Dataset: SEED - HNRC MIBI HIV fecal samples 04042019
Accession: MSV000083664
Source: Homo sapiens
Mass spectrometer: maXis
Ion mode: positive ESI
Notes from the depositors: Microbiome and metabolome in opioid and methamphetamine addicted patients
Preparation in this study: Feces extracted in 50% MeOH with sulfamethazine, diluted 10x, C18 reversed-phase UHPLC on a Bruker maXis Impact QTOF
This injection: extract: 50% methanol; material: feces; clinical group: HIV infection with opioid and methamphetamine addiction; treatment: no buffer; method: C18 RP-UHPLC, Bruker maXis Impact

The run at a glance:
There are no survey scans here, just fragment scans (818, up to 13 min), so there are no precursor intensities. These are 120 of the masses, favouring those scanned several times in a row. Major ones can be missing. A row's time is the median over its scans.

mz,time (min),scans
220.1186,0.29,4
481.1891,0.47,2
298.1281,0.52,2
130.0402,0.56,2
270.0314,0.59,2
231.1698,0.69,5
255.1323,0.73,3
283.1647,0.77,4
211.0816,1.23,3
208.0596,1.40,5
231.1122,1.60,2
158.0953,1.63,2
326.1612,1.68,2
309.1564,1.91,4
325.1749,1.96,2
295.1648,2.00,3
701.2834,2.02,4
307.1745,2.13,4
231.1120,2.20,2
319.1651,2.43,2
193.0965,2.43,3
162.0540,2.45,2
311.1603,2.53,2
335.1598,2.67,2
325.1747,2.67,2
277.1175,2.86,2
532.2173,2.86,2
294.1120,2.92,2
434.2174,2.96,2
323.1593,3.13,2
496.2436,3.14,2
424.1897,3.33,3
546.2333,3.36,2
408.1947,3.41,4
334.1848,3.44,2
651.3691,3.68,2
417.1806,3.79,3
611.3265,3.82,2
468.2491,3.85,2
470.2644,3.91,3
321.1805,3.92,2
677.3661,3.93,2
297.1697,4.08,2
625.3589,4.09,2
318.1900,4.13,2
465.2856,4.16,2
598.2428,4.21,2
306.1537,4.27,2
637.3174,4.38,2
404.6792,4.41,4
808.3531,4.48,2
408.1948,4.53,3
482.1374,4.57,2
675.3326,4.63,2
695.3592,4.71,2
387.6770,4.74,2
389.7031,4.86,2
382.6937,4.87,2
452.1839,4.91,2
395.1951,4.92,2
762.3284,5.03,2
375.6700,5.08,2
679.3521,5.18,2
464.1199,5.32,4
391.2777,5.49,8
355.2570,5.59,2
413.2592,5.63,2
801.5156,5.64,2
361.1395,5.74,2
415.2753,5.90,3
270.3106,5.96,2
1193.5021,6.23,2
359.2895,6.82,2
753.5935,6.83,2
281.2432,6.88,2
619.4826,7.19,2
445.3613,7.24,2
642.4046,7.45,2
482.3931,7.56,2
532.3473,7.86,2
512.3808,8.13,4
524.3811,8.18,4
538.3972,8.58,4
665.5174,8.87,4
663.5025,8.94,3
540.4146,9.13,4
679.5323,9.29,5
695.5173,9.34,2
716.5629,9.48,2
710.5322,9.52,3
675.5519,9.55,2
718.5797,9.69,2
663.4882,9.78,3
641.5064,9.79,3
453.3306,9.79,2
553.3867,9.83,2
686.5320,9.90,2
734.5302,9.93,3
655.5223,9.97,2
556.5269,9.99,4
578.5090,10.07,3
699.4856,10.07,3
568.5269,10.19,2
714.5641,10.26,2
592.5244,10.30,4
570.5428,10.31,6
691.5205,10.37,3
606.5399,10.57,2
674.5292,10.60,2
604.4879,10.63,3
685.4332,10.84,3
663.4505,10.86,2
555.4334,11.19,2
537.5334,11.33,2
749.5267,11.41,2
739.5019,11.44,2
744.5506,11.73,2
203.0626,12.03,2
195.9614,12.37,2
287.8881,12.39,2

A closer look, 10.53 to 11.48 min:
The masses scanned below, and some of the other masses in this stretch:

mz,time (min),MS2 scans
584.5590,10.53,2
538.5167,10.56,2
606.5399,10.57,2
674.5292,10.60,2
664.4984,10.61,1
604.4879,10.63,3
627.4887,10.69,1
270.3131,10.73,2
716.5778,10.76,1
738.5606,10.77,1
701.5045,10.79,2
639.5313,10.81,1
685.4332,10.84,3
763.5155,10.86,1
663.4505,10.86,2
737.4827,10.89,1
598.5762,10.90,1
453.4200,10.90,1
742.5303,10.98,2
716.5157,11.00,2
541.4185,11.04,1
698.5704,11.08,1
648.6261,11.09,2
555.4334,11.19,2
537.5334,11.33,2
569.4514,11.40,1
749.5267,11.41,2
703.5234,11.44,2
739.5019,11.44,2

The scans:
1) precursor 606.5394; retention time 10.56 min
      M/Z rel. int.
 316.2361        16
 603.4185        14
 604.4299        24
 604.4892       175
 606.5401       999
The ion is C36H73NNaO4+. Another ion of the same compound would help confirm this.

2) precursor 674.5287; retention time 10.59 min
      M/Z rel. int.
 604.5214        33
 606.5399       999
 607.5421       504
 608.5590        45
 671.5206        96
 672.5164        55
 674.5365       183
Reads as inorganic or metal-containing ion.

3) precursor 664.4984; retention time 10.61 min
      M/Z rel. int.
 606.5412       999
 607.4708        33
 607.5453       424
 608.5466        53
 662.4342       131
Reads as inorganic or metal-containing ion.

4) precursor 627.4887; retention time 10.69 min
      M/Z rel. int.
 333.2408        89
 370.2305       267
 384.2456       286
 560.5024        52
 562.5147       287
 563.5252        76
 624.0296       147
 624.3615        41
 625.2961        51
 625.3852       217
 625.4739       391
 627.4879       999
Ion formula probably C32H68NO10+. What was isolated is the M+1 isotope of that ion.

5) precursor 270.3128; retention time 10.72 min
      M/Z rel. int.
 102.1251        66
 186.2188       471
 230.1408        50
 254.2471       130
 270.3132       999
Ion formula probably C18H40N+.

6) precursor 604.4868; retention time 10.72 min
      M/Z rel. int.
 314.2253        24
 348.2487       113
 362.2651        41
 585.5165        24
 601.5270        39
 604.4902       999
Ion formula probably C37H66NO5+. A better scan would help confirm this.

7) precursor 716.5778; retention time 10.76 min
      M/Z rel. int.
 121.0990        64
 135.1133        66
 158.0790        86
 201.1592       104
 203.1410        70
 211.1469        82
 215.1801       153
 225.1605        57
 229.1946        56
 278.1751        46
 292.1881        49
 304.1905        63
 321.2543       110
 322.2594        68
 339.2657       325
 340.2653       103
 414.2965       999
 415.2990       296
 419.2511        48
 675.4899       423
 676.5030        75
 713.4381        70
[M+H]+ of C44H77NO6; a weak lead is CCCCCCCCCCCCCCCCCC(=O)OC1CCC2(C)C(CCC3C2CC(O)C2(C)C(C(C)CCC(=O)NCC(=O)O)CCC32)C1 or something close to it. Likely class: Steroids and steroid derivatives.

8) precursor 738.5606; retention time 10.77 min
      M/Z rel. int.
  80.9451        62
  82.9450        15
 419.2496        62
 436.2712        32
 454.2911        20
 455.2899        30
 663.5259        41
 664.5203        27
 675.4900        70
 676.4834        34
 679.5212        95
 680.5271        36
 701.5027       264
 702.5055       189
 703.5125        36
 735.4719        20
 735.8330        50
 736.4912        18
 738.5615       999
Comes out with scan 7, and the two masses fit one molecule, C44H77NO6, as [M+H]+ there and [M+Na]+ here. The ion is then C44H77NNaO6+.

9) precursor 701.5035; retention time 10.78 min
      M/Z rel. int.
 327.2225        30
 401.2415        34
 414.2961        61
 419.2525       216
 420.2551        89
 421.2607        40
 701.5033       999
Ion formula probably C44H70NaO5+. A better scan would help confirm this.

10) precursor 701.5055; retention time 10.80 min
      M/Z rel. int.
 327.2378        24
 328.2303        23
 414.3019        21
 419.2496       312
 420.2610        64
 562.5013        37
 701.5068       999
Ion formula probably C44H70NaO5+. A better scan would help confirm this.

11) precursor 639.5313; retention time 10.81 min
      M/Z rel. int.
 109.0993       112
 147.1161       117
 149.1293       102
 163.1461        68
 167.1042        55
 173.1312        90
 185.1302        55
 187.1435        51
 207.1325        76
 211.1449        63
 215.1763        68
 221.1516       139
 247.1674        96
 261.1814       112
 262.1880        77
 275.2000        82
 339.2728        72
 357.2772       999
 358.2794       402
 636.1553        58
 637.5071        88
Ion formula probably C42H71O4+.

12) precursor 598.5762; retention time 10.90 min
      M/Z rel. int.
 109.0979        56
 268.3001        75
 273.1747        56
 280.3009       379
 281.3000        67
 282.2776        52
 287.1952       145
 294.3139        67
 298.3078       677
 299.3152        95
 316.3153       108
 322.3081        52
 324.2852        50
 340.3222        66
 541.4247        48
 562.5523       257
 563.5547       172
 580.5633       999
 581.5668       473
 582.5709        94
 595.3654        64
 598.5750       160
Likely formula C37H75NO4 ([M+H]+, ion C37H76NO4+).

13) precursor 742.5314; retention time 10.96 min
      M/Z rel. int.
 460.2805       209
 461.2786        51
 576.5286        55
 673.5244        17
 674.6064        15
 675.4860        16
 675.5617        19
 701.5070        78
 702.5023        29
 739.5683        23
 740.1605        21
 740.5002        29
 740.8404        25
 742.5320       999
Ion formula probably C46H73NNaO5+. Another ion of the same compound would help confirm this.

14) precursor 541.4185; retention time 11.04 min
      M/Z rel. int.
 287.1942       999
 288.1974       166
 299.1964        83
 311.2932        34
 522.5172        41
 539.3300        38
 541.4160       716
Precursor ion composition C29H52F3N6+; no structure assigned.

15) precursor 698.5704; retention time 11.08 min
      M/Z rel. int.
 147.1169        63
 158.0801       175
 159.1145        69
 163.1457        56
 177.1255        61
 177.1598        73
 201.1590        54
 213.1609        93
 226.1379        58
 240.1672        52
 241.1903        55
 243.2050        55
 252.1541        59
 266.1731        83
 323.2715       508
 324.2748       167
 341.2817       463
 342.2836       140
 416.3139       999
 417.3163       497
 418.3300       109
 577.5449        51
[M+H]+ of C44H75NO5; a weak lead is CCCCCCCCC=CCCCCCCCC(=O)OC1CCC2(C)C(CCC3C2CCC2(C)C(C(C)CCC(=O)NCC(=O)O)CCC32)C1 or something close to it.

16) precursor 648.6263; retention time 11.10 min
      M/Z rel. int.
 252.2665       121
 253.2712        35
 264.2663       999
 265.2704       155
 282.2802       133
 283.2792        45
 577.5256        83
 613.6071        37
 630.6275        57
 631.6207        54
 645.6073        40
Cer 18:1;O2/24:1, C42H81NO3, [M+H]+; ceramide by its class-specific fragments.

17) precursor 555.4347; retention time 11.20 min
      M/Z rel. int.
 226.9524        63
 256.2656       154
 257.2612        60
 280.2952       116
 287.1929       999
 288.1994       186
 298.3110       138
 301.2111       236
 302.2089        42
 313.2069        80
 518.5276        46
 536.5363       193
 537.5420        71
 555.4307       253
Ranked ion formulas (unconfirmed): C31H59N2O6+, score 0.16.

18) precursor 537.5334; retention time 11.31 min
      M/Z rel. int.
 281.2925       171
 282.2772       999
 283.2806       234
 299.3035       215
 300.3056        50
[M+H]+ of C34H68N2O2; a weak lead is N-[2-(hexadecanoylamino)ethyl]hexadecanamide, CCCCCCCCCCCCCCCC(=O)NCCNC(=O)CCCCCCCCCCCCCCC or something close to it. Likely class: Fatty Acyls.

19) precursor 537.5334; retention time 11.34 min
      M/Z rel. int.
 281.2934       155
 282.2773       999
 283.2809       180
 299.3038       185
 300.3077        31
[M+H]+ of C34H68N2O2; a weak lead is N-[2-(hexadecanoylamino)ethyl]hexadecanamide, CCCCCCCCCCCCCCCC(=O)NCCNC(=O)CCCCCCCCCCCCCCC or something close to it.

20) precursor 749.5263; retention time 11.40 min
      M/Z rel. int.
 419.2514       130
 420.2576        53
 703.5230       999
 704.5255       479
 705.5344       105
Neutral losses: CO2 to 705.5344, CH2O2 to 703.5230. Ranked ion formulas (unconfirmed): C42H73N2O9+, score 0.58. The first would be C42H72N2O9 as [M+H]+.

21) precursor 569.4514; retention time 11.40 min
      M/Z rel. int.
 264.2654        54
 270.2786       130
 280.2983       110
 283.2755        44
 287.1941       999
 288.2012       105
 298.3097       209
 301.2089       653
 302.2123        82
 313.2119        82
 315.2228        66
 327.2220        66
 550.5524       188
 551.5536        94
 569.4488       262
Ranked ion formulas (unconfirmed): C32H61N2O6+, score 0.15.

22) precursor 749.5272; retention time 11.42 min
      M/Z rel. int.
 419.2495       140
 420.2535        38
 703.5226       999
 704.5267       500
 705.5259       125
Neutral losses: CH2O2 to 703.5226. Ranked ion formulas (unconfirmed): C42H73N2O9+, score 0.56. The first would be C42H72N2O9 as [M+H]+.

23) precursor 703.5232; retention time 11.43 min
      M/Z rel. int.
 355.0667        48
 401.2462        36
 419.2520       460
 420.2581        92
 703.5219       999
Ion formula probably C39H72N2NaO7+.

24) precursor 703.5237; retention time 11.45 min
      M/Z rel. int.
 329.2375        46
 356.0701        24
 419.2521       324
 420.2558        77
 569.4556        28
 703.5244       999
Ion formula probably C39H72N2NaO7+. A better scan would help confirm this.

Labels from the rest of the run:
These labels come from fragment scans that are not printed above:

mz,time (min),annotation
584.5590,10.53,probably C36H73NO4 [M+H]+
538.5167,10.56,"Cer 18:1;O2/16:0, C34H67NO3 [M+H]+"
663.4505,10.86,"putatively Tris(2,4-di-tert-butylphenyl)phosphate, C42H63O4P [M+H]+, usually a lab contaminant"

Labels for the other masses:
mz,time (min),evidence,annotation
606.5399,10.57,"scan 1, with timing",probably [M+Na]+ of the molecule that gives 584.5590 (C36H73NO4)
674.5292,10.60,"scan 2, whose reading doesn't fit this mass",unassigned
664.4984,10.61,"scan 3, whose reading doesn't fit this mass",unassigned
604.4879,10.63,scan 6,tentatively C37H66NO5+
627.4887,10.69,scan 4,perhaps an isotope peak of C32H68NO10+
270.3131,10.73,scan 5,tentatively C18H40N+
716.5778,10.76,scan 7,"tentatively CCCCCCCCCCCCCCCCCC(=O)OC1CCC2(C)C(CCC3C2CC(O)C2(C)C(C(C)CCC(=O)NCC(=O)O)CCC32)C1 or an isomer, C44H77NO6 [M+H]+"
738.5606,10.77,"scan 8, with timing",probably [M+Na]+ of the molecule that gives 716.5778 (C44H77NO6)
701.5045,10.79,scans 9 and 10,tentatively C44H70NaO5+
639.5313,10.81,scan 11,tentatively C42H71O4+
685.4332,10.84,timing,"probably [M+Na]+ of the molecule that gives 663.4505 (putatively Tris(2,4-di-tert-butylphenyl)phosphate), usually a lab contaminant"
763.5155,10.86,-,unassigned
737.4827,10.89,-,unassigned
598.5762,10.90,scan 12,probably C37H75NO4 [M+H]+
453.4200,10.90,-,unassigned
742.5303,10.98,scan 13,tentatively C46H73NNaO5+
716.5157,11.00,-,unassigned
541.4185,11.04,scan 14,C29H52F3N6+
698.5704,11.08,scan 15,"tentatively CCCCCCCCC=CCCCCCCCC(=O)OC1CCC2(C)C(CCC3C2CCC2(C)C(C(C)CCC(=O)NCC(=O)O)CCC32)C1 or an isomer, C44H75NO5 [M+H]+"
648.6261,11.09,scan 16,"Cer 18:1;O2/24:1, C42H81NO3 [M+H]+"
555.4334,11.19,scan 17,unassigned
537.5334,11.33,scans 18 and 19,"tentatively N-[2-(hexadecanoylamino)ethyl]hexadecanamide or an isomer, C34H68N2O2 [M+H]+, usually a lab contaminant"
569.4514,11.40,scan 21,unassigned
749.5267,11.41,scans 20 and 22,unassigned
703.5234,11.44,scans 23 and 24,tentatively C39H72N2NaO7+
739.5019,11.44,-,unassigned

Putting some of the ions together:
- At 10.53 min, 2 masses probably come from one molecule, C36H73NO4: 584.5590 [M+H]+ and 606.5399 [M+Na]+.
- At 10.76 min, 2 masses probably come from one molecule, tentatively CCCCCCCCCCCCCCCCCC(=O)OC1CCC2(C)C(CCC3C2CC(O)C2(C)C(C(C)CCC(=O)NCC(=O)O)CCC32)C1 or an isomer (C44H77NO6): 716.5778 [M+H]+ and 738.5606 [M+Na]+.
- At 10.86 min, 2 masses probably come from one molecule, putatively Tris(2,4-di-tert-butylphenyl)phosphate (C42H63O4P), usually a lab contaminant: 663.4505 [M+H]+ and 685.4332 [M+Na]+.